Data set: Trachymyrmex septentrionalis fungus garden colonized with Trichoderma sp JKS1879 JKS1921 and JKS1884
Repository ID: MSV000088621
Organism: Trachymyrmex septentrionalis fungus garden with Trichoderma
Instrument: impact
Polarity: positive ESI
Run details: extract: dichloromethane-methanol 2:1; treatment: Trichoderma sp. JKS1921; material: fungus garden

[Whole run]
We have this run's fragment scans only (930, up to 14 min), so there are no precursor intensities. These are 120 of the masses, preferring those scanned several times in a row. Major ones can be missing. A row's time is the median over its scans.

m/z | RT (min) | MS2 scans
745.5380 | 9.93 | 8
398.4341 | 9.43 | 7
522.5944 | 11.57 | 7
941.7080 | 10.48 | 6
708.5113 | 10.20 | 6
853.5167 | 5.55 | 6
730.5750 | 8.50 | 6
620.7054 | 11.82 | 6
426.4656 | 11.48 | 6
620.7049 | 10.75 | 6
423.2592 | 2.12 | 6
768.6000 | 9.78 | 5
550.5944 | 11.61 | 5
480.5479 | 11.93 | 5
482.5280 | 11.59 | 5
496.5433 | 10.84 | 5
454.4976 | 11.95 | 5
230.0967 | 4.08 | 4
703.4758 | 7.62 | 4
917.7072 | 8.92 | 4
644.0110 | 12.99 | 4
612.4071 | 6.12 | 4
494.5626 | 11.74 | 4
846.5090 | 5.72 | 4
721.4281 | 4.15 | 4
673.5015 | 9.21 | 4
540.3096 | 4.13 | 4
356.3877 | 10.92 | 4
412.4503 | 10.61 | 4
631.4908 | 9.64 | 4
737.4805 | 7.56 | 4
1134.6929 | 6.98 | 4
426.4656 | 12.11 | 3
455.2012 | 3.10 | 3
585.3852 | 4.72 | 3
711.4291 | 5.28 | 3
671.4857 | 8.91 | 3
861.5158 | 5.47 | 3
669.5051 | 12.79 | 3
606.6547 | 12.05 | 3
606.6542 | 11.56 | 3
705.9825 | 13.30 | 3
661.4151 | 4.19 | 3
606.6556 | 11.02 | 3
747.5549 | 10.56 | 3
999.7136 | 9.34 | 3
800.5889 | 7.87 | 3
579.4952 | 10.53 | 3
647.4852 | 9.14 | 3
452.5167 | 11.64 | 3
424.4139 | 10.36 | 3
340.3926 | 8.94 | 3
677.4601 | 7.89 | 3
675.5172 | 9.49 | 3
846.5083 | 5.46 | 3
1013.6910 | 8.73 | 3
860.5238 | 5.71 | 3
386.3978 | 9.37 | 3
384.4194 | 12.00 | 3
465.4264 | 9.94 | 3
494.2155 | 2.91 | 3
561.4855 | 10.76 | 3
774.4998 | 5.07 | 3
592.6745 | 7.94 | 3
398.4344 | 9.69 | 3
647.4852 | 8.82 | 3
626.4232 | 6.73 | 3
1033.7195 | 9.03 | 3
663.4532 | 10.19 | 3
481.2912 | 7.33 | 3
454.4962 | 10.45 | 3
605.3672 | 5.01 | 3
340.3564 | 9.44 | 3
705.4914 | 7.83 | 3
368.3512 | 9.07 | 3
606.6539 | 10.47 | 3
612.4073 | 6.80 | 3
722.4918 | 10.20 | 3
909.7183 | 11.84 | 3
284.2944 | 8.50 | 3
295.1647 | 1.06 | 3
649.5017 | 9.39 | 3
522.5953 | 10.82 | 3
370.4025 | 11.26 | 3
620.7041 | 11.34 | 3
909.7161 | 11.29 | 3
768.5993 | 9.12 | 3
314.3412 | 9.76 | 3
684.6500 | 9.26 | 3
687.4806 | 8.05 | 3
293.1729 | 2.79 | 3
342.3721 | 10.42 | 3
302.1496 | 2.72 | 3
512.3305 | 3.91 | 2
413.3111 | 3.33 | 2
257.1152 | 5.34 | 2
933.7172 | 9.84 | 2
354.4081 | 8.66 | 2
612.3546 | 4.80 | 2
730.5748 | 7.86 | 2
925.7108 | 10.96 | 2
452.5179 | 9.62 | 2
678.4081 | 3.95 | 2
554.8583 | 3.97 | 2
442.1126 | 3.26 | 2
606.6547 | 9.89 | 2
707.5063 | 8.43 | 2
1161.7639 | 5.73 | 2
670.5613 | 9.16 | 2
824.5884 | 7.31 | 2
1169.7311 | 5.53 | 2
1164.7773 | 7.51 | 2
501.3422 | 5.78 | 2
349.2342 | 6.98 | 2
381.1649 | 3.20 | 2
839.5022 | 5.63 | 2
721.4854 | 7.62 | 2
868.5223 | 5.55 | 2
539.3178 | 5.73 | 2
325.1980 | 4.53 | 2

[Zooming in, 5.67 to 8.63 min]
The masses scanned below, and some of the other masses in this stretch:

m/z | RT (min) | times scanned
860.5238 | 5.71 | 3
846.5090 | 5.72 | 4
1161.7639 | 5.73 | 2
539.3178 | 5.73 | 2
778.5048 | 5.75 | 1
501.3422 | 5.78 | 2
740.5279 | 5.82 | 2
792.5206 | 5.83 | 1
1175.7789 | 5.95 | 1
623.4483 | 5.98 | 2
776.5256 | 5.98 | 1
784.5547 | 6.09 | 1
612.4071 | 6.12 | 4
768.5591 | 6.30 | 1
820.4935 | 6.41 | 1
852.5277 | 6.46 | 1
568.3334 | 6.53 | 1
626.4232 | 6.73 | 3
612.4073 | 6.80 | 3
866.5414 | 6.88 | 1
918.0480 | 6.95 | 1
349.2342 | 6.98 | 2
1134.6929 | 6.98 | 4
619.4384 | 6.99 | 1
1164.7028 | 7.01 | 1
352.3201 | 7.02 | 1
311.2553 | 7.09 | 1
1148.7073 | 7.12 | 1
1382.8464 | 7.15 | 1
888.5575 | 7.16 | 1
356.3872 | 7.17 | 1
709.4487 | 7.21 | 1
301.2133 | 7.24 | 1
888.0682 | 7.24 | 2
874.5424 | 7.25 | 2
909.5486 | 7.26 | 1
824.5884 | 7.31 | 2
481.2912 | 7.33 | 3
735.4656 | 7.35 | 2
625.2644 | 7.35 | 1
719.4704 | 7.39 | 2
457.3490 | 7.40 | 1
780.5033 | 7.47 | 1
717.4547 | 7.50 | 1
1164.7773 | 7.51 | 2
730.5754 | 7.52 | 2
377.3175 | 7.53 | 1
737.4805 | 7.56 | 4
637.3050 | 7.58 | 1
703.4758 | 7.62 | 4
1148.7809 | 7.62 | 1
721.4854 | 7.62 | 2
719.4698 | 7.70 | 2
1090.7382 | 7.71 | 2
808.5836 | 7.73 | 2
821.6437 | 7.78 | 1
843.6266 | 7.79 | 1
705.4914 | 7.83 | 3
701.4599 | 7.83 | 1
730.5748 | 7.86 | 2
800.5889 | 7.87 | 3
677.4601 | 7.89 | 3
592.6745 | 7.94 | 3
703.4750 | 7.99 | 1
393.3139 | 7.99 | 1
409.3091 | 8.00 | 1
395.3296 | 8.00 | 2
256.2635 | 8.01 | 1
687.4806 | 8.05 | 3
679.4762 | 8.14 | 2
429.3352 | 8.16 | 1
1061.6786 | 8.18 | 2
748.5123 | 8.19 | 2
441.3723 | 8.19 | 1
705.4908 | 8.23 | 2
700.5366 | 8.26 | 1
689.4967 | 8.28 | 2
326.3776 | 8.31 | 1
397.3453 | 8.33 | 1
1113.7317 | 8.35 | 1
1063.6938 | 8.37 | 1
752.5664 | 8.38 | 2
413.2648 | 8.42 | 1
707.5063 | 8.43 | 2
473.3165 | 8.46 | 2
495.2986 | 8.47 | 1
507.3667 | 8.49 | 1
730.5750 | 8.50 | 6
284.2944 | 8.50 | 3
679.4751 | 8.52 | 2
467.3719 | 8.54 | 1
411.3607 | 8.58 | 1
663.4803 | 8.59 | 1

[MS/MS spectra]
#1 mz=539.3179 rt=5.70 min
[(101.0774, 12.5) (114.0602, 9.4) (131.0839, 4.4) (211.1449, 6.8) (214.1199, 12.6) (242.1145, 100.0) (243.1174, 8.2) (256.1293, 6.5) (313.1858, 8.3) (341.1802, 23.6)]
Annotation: Best ion formula, uncertain: C25H43N6O7+. Confidence 0.51.
Annotated peaks: 341.1802 C10H25N6O7+; 313.1858 C9H25N6O6+; 242.1145 C10H16N3O4+; 214.1199 C9H16N3O3+; 211.1449 C11H19N2O2+

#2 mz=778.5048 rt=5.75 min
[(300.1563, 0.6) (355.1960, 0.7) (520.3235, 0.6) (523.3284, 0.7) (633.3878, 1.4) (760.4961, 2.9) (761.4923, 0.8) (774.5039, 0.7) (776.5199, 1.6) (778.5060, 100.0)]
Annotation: Ion C37H69N7NaO9+, likely [M+Na]+ of C37H69N7O9; structure open. Another ion of the same compound would help confirm this. Confidence 0.76.
Annotated peaks: 778.5060 precursor; 760.4961 C37H67N7NaO8+ loss of H2O

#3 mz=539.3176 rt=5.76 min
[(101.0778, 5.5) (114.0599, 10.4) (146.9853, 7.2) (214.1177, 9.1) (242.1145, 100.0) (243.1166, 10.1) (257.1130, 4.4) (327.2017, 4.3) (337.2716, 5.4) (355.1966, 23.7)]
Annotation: Best ion formula, uncertain: C25H43N6O7+. Confidence 0.51.
Annotated peaks: 355.1966 C11H27N6O7+; 327.2017 C10H27N6O6+; 242.1145 C10H16N3O4+

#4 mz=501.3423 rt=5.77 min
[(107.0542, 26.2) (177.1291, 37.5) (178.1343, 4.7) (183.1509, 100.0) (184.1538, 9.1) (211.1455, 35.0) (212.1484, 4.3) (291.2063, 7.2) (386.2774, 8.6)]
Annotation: Ion C28H45N4O4+, likely [M+H]+ of C28H44N4O4; structure open. Confidence 0.86.
Annotated peaks: 211.1455 C11H19N2O2+; 183.1509 C10H19N2O+; 177.1291 C12H17O+

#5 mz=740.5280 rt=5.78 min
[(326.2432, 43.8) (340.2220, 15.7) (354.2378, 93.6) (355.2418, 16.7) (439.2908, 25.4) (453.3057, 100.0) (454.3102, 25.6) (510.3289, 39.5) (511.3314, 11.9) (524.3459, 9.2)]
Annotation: Tentatively Hypocrin NPDG B, CCCCCCCC(=O)NC(C)(C)C(=O)NCC(=O)NC(CC(C)C)C(=O)NC(C)(C)C(=O)NCC(=O)NC(C(=O)NC(CO)CC(C)C)C(C)C or a related isomer (C37H69N7O8, [M+H]+). Confidence 0.51. Class: Polypeptides.
Annotated peaks: 453.3057 C18H41N6O7+; 354.2378 C13H32N5O6+; 340.2220 C12H30N5O6+

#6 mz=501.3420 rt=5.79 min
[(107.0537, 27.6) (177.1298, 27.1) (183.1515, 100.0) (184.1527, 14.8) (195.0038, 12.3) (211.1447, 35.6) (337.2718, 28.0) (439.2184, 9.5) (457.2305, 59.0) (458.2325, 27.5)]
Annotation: Ion C28H45N4O4+, likely [M+H]+ of C28H44N4O4; structure open. This scan alone may not settle the call. Confidence 0.81.
Annotated peaks: 337.2718 C19H35N3O2+•; 211.1447 C11H19N2O2+; 183.1515 C10H19N2O+; 177.1298 C12H17O+

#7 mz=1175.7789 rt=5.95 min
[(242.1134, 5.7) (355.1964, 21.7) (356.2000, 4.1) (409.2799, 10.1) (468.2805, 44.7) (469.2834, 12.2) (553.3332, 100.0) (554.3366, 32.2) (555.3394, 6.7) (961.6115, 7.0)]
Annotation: Best ion formula, uncertain: C58H103N12O13+. Some main peaks are unassigned, so the spectrum may be mixed.

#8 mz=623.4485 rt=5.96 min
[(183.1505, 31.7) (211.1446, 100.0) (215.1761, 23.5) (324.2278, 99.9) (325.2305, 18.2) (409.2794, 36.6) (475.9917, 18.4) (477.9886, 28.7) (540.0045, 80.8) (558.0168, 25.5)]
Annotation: Tentatively CCC(C)C(NC(=O)C1CCCN1)C(=O)NC(CC(C)C)C(=O)NC(C)(C)C(=O)N1CCCC1C(=O)NC(CO)CC(C)C or a related isomer (C32H58N6O6, [M+H]+). Confidence 0.50.
Possible structures for C32H58N6O6 [M+H]+ (probability): CCC(C)C(NC(=O)C1CCCN1)C(=O)NC(CC(C)C)C(=O)NC(C)(C)C(=O)N1CCCC1C(=O)NC(CO)CC(C)C (0.20); something else (0.80)
Annotated peaks: 409.2794 C16H37N6O6+; 215.1761 C11H23N2O2+; 211.1446 C11H19N2O2+; 183.1505 C10H19N2O+

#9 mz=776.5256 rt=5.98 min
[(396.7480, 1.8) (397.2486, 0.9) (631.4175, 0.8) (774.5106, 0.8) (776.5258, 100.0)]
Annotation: Best ion formula, uncertain: C38H71N7NaO8+. Another ion of the same compound would help confirm this.

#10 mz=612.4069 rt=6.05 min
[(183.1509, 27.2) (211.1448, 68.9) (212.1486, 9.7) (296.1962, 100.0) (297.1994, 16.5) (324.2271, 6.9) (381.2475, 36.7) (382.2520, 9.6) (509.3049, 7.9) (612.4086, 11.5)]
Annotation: Composition C29H54N7O7+; not identified further. Confidence 0.90.
Annotated peaks: 612.4086 precursor; 381.2475 C14H33N6O6+; 324.2271 C12H30N5O5+; 211.1448 C11H19N2O2+; 183.1509 C10H19N2O+

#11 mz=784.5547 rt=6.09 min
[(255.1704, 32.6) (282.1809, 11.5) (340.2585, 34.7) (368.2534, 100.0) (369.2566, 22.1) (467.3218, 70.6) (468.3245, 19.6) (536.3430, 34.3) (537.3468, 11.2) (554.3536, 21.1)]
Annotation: Tentatively CCCCCCCC(=O)NCC(=O)NC(C)C(=O)NC(CC(C)C)C(=O)NC(C)(CC)C(=O)NC(CO)C(=O)NC(C(=O)NC(CO)CC(C)C)C(C)CC or a related isomer (C39H73N7O9, [M+H]+). Confidence 0.52. Class: Polypeptides.
Possible structures for C39H73N7O9 [M+H]+ (probability): CCCCCCCC(=O)NCC(=O)NC(C)C(=O)NC(CC(C)C)C(=O)NC(C)(CC)C(=O)NC(CO)C(=O)NC(C(=O)NC(CO)CC(C)C)C(C)CC (0.26); something else (0.74)
Annotated peaks: 368.2534 C14H34N5O6+; 340.2585 C13H34N5O5+

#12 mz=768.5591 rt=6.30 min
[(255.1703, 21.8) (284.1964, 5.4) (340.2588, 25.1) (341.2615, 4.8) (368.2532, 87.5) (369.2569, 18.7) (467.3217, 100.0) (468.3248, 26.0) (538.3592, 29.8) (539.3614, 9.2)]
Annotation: Tentatively CCCCCCCC(=O)NCC(=O)NC(C)C(=O)NC(CC(C)C)C(=O)NC(C)(CC)C(=O)NC(C)C(=O)NC(C(=O)NC(CO)CC(C)C)C(C)CC or a related isomer (C39H73N7O8, [M+H]+). Confidence 0.52.
Possible structures for C39H73N7O8 [M+H]+ (probability): CCCCCCCC(=O)NCC(=O)NC(C)C(=O)NC(CC(C)C)C(=O)NC(C)(CC)C(=O)NC(C)C(=O)NC(C(=O)NC(CO)CC(C)C)C(C)CC (0.35); CCCCCCCC(=O)NCC(=O)NC(C)C(=O)NC(CC(C)C)C(=O)NC(C)(CC)C(=O)NC(C)C(=O)NC(CC(C)C)C(=O)NC(CO)CC(C)C (0.05); something else (0.60)
Annotated peaks: 368.2532 C14H34N5O6+

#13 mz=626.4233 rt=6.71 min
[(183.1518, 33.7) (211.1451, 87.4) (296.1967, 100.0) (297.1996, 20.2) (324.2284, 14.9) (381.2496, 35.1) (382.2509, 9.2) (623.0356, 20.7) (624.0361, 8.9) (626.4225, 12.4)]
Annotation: Best ion formula, uncertain: C30H56N7O7+. Confidence 0.56.
Possible structures for C30H55N7O7 [M+H]+ (probability): CC(C)CC(CO)NC(=O)C(CCC(N)=O)NC(=O)C(C)(C)NC(=O)C(C)(C)NC(=O)C(CC(C)C)NC(=O)C1CCCN1 (in silico) (0.10); something else (0.90)
Annotated peaks: 626.4225 precursor; 211.1451 C11H19N2O2+

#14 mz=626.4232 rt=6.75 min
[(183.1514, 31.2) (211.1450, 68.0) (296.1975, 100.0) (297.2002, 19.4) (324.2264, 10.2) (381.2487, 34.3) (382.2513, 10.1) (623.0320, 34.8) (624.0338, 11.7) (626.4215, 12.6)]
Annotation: Best ion formula, uncertain: C30H56N7O7+. Confidence 0.56.
Possible structures for C30H55N7O7 [M+H]+ (probability): CC(C)CC(CO)NC(=O)C(CCC(N)=O)NC(=O)C(C)(C)NC(=O)C(C)(C)NC(=O)C(CC(C)C)NC(=O)C1CCCN1 (in silico) (0.10); something else (0.90)
Annotated peaks: 626.4215 precursor; 324.2264 C12H30N5O5+; 296.1975 C15H26N3O3+; 211.1450 C11H19N2O2+; 183.1514 C10H19N2O+

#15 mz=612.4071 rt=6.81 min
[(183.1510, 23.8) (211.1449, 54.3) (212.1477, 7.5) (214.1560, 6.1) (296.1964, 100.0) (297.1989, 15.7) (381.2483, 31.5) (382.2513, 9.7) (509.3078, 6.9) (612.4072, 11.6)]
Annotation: Composition C29H54N7O7+; not identified further. Confidence 0.90.
Annotated peaks: 612.4072 precursor; 509.3078 C24H41N6O6+; 381.2483 C14H33N6O6+; 214.1560 C10H20N3O2+; 211.1449 C11H19N2O2+; 183.1510 C10H19N2O+

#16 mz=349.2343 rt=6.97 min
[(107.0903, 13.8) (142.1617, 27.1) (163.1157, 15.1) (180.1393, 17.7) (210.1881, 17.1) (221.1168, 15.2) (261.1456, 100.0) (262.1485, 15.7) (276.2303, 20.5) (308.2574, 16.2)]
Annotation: Ion C19H34NaO4+, likely [M+Na]+ of C19H34O4; structure open. This scan alone may not settle the call. Confidence 0.75.
Annotated peaks: 261.1456 C14H22NaO3+ loss of C5H12O; 221.1168 C11H18NaO3+

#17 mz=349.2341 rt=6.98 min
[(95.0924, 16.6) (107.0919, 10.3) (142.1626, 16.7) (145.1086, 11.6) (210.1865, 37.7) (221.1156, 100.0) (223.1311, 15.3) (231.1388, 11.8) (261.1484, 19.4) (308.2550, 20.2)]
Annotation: Ion C19H34NaO4+, likely [M+Na]+ of C19H34O4; structure open. This scan alone may not settle the call. Confidence 0.75.
Annotated peaks: 261.1484 C14H22NaO3+ loss of C5H12O; 223.1311 C11H20NaO3+; 221.1156 C11H18NaO3+

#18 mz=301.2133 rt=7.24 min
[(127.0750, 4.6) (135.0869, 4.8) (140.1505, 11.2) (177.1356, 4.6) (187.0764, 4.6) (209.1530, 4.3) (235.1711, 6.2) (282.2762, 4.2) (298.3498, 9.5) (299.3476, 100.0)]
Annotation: Composition C18H30NaO2+; not identified further. Another ion of the same compound would help confirm this. Some main peaks are unassigned, so the spectrum may be mixed.

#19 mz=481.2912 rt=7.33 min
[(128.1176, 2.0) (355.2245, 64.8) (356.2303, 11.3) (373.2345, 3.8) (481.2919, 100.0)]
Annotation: Ion C28H42NaO5+, likely [M+Na]+ of C28H42O5; structure open. Confidence 0.81. Class: Prenol lipids.
Annotated peaks: 481.2919 precursor; 373.2345 C21H34NaO4+; 355.2245 C21H32NaO3+

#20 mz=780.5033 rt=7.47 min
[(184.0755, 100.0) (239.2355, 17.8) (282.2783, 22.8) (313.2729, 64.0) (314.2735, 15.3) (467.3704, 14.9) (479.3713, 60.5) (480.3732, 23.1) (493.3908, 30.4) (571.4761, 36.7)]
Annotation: No confident match or formula.

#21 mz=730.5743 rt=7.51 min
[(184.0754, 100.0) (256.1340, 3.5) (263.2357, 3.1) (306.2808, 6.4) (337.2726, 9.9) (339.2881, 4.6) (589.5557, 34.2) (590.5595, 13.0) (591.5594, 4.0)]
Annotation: Composition C41H81NO7P+; not identified further. Confidence 0.99. Class: Glycerophospholipids.
Annotated peaks: 589.5557 C39H73O3+; 306.2808 C20H36NO+

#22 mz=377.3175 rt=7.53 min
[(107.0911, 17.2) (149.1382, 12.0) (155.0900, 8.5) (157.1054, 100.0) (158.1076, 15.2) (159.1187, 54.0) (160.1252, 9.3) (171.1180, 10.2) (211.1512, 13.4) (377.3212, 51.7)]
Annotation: Low-mass fragments fit 171.1180 C13H15+, 159.1187 C12H15+.

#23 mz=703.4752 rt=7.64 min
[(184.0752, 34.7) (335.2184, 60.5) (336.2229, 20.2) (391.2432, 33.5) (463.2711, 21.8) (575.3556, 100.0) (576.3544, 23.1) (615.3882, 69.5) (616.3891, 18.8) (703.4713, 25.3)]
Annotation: Not annotated.

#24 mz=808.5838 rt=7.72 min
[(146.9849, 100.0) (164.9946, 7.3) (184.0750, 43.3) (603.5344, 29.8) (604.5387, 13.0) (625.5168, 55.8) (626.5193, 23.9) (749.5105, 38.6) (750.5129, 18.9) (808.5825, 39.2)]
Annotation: Composition C44H84NNaO8P+; not identified further. Confidence 0.95. Class: Glycerophospholipids.
Annotated peaks: 808.5825 precursor; 749.5105 C41H75NaO8P+ loss of C3H9N; 146.9849 C4H4O4P+

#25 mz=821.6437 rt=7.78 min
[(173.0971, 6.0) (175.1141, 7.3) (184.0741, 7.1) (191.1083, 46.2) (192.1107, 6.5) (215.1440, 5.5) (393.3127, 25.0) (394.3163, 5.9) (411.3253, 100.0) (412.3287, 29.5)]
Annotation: Composition C56H85O4+; not identified further. Confidence 0.98. Class: Steroids and steroid derivatives.
Annotated peaks: 411.3253 C28H43O2+; 215.1440 C15H19O+; 191.1083 C12H15O2+; 175.1141 C12H15O+; 173.0971 C12H13O+

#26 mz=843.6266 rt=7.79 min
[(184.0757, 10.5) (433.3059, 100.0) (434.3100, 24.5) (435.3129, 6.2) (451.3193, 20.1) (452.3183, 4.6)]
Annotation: Composition C56H84NaO4+; not identified further. Another ion of the same compound would help confirm this.

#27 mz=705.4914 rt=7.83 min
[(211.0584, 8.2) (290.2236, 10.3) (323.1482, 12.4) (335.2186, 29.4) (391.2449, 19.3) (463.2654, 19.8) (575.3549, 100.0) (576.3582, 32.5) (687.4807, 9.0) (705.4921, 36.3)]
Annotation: No annotation.

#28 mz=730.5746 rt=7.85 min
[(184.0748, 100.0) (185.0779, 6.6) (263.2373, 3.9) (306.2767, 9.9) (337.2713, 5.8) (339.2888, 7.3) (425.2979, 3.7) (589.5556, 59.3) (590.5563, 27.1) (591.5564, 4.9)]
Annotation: Composition C41H81NO7P+; not identified further. Confidence 0.99. Class: Glycerophospholipids.
Annotated peaks: 589.5556 C39H73O3+; 339.2888 C21H39O3+; 184.0748 C5H15NO4P+

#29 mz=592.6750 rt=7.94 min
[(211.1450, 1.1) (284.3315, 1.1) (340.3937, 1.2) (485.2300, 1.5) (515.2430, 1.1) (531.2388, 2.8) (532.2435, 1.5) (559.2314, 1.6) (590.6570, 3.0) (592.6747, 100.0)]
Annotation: Ion C41H86N+, likely [M+H]+ of C41H85N; structure open.

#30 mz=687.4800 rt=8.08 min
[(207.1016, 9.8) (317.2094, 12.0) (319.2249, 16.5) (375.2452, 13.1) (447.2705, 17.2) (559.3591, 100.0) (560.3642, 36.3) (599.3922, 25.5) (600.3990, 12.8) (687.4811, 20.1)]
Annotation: No annotation.

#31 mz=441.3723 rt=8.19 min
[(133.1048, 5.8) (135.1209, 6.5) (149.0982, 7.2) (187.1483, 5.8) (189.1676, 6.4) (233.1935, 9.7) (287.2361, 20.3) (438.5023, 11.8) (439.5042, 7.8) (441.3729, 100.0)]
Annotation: Composition C30H49O2+; not identified further. This scan alone may not settle the call.

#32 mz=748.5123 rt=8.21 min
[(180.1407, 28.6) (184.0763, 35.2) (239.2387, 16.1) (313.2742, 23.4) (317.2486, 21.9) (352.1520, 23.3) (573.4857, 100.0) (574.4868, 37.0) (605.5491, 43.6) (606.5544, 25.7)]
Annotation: Best ion formula, uncertain: C39H75NO10P+. Confidence 0.55.
Annotated peaks: 352.1520 C14H27NO7P+; 317.2486 C21H33O2+; 313.2742 C19H37O3+; 239.2387 C16H31O+; 184.0763 C12H10NO+

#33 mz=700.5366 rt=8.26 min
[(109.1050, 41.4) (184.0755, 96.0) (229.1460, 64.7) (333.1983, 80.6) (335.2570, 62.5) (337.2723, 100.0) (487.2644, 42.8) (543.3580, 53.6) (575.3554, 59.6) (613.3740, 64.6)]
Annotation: No confident match or formula.

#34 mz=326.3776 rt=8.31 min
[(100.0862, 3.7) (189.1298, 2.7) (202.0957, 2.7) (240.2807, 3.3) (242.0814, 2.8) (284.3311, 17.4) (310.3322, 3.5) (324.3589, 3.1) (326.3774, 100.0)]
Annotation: Composition C22H48N+; not identified further. Confidence 0.91. Class: Organonitrogen compounds.
Annotated peaks: 326.3774 precursor; 284.3311 C19H42N+ loss of C3H6

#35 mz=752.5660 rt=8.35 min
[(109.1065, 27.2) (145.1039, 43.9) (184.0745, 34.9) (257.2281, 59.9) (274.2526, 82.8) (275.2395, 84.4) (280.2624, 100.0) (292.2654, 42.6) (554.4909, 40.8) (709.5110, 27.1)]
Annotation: No confident match or formula.

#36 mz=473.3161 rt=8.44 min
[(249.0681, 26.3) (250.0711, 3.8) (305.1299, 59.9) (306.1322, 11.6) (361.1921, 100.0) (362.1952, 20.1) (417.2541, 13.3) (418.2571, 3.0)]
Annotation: Ion C29H46O3P+, likely [M+H]+ of C29H45O3P; structure open. Confidence 0.94. Class: Benzene and substituted derivatives.
Possible structures for C29H45O3P [M+H]+ (probability): CC(C)(C)c1ccc(OP(C)(=O)Oc2ccc(C(C)(C)C)cc2C(C)(C)C)c(C(C)(C)C)c1 (0.25); bis(2,4-ditert-butylphenyl) methyl phosphite, COP(Oc1ccc(C(C)(C)C)cc1C(C)(C)C)Oc1ccc(C(C)(C)C)cc1C(C)(C)C (0.14); Cc1cc(C(C)(C)C)c(OP(O)Oc2ccc(C(C)(C)C)cc2C(C)(C)C)c(C(C)(C)C)c1 (0.11); something else (0.50)
Annotated peaks: 361.1921 C21H30O3P+; 305.1299 C17H22O3P+; 249.0681 C13H14O3P+

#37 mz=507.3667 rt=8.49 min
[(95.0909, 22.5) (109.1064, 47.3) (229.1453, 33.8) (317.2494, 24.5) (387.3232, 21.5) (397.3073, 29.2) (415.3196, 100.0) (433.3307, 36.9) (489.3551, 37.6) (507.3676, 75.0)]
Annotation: Best ion formula, uncertain: C30H51O6+.

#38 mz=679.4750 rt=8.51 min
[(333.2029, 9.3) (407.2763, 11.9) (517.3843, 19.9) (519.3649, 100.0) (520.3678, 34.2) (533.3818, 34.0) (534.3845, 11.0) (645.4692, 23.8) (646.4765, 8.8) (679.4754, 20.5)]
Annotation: Best ion formula, uncertain: C37H68NaO9+. Confidence 0.56.
Annotated peaks: 679.4754 precursor; 533.3818 C30H54NaO6+; 519.3649 C29H52NaO6+; 407.2763 C22H40NaO5+; 333.2029 C18H30NaO4+

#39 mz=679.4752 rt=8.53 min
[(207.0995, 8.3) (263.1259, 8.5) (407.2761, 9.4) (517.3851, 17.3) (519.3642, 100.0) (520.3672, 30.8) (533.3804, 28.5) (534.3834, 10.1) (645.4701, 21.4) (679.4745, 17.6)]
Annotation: Best ion formula, uncertain: C37H68NaO9+.

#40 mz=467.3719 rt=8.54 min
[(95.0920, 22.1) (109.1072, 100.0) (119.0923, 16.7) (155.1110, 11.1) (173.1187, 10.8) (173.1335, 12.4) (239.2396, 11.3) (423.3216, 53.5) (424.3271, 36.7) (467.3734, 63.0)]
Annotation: Low-mass fragments fit 173.1335 C13H17+.

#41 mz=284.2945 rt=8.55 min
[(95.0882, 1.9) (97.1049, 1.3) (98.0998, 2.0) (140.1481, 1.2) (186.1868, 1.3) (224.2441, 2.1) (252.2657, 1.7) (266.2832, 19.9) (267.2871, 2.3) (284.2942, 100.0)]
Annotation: Composition C18H38NO+; not identified further. This scan alone may not settle the call.

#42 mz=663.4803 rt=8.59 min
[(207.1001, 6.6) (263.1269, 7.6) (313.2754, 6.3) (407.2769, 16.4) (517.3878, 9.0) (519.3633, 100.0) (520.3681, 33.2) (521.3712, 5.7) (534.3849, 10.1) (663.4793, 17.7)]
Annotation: Best ion formula, uncertain: C37H68NaO8+. This scan alone may not settle the call.

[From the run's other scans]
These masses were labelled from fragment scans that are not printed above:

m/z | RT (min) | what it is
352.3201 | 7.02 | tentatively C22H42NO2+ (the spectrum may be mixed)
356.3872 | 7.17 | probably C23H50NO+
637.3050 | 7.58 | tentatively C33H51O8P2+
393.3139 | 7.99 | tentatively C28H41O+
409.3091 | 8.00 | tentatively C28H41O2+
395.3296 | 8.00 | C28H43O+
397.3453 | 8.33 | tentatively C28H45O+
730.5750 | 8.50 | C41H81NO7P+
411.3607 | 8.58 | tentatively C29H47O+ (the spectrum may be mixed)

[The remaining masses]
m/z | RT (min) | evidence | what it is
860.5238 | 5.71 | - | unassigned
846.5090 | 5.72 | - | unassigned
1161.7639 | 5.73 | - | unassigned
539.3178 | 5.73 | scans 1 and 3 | tentatively C25H43N6O7+
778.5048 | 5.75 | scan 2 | probably C37H69N7O9 [M+Na]+
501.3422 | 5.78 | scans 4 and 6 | probably C28H44N4O4 [M+H]+
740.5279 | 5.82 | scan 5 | tentatively Hypocrin NPDG B or an isomer, C37H69N7O8 [M+H]+
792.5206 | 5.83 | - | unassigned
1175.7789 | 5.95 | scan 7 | tentatively C58H103N12O13+ (the spectrum may be mixed)
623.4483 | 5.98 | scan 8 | tentatively CCC(C)C(NC(=O)C1CCCN1)C(=O)NC(CC(C)C)C(=O)NC(C)(C)C(=O)N1CCCC1C(=O)NC(CO)CC(C)C or an isomer, C32H58N6O6 [M+H]+
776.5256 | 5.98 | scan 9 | tentatively C38H71N7NaO8+
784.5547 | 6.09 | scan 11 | tentatively CCCCCCCC(=O)NCC(=O)NC(C)C(=O)NC(CC(C)C)C(=O)NC(C)(CC)C(=O)NC(CO)C(=O)NC(C(=O)NC(CO)CC(C)C)C(C)CC or an isomer, C39H73N7O9 [M+H]+
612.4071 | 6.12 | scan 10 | C29H54N7O7+
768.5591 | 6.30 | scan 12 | tentatively CCCCCCCC(=O)NCC(=O)NC(C)C(=O)NC(CC(C)C)C(=O)NC(C)(CC)C(=O)NC(C)C(=O)NC(C(=O)NC(CO)CC(C)C)C(C)CC or an isomer, C39H73N7O8 [M+H]+
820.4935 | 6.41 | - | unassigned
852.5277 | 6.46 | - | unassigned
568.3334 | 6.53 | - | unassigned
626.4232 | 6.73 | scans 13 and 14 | tentatively C30H56N7O7+
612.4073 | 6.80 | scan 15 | C29H54N7O7+
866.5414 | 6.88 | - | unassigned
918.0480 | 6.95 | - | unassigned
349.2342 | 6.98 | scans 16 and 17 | probably C19H34O4 [M+Na]+
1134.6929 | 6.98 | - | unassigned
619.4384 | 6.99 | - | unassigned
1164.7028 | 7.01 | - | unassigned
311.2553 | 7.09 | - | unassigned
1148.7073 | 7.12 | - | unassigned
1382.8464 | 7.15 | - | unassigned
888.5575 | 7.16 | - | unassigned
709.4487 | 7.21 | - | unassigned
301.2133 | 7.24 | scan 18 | probably C18H30NaO2+ (the spectrum may be mixed)
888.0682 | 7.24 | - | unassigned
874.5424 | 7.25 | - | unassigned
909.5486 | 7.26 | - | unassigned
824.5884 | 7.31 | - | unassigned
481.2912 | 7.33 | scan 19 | probably C28H42O5 [M+Na]+
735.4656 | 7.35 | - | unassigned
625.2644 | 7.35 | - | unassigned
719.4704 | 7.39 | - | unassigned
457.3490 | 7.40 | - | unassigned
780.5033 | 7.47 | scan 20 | unassigned
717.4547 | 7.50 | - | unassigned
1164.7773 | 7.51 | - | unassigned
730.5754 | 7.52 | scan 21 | C41H81NO7P+
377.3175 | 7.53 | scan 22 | unassigned
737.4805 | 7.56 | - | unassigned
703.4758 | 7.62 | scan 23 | unassigned
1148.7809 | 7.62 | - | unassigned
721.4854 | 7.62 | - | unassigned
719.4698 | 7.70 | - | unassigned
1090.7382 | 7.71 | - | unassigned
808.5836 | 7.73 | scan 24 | C44H84NNaO8P+
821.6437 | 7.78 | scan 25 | C56H85O4+
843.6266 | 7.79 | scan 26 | probably C56H84NaO4+
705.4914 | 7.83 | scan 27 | unassigned
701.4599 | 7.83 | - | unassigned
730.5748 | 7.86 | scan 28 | C41H81NO7P+
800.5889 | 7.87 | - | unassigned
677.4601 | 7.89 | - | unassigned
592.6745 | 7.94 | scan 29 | probably C41H85N [M+H]+
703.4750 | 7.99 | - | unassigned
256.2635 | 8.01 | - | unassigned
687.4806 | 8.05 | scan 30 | unassigned
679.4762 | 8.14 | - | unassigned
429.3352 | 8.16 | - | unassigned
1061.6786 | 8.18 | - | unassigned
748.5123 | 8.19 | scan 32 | tentatively C39H75NO10P+
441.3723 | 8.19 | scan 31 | probably C30H49O2+
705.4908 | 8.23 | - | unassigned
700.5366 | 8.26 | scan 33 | unassigned
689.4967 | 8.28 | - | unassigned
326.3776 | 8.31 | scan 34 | C22H48N+
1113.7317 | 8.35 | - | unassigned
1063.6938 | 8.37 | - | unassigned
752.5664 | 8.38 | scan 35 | unassigned
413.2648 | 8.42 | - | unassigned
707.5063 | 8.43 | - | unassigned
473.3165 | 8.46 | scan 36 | probably C29H45O3P [M+H]+
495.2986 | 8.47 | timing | probably [M+Na]+ of the molecule that gives 473.3165 (C29H45O3P)
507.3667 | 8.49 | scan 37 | tentatively C30H51O6+
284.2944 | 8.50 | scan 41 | probably C18H38NO+
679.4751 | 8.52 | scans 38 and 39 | tentatively C37H68NaO9+
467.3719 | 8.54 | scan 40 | unassigned
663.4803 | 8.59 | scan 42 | tentatively C37H68NaO8+

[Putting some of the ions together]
- At 8.46 min, 2 masses probably come from one molecule, C29H45O3P: 473.3165 [M+H]+ and 495.2986 [M+Na]+.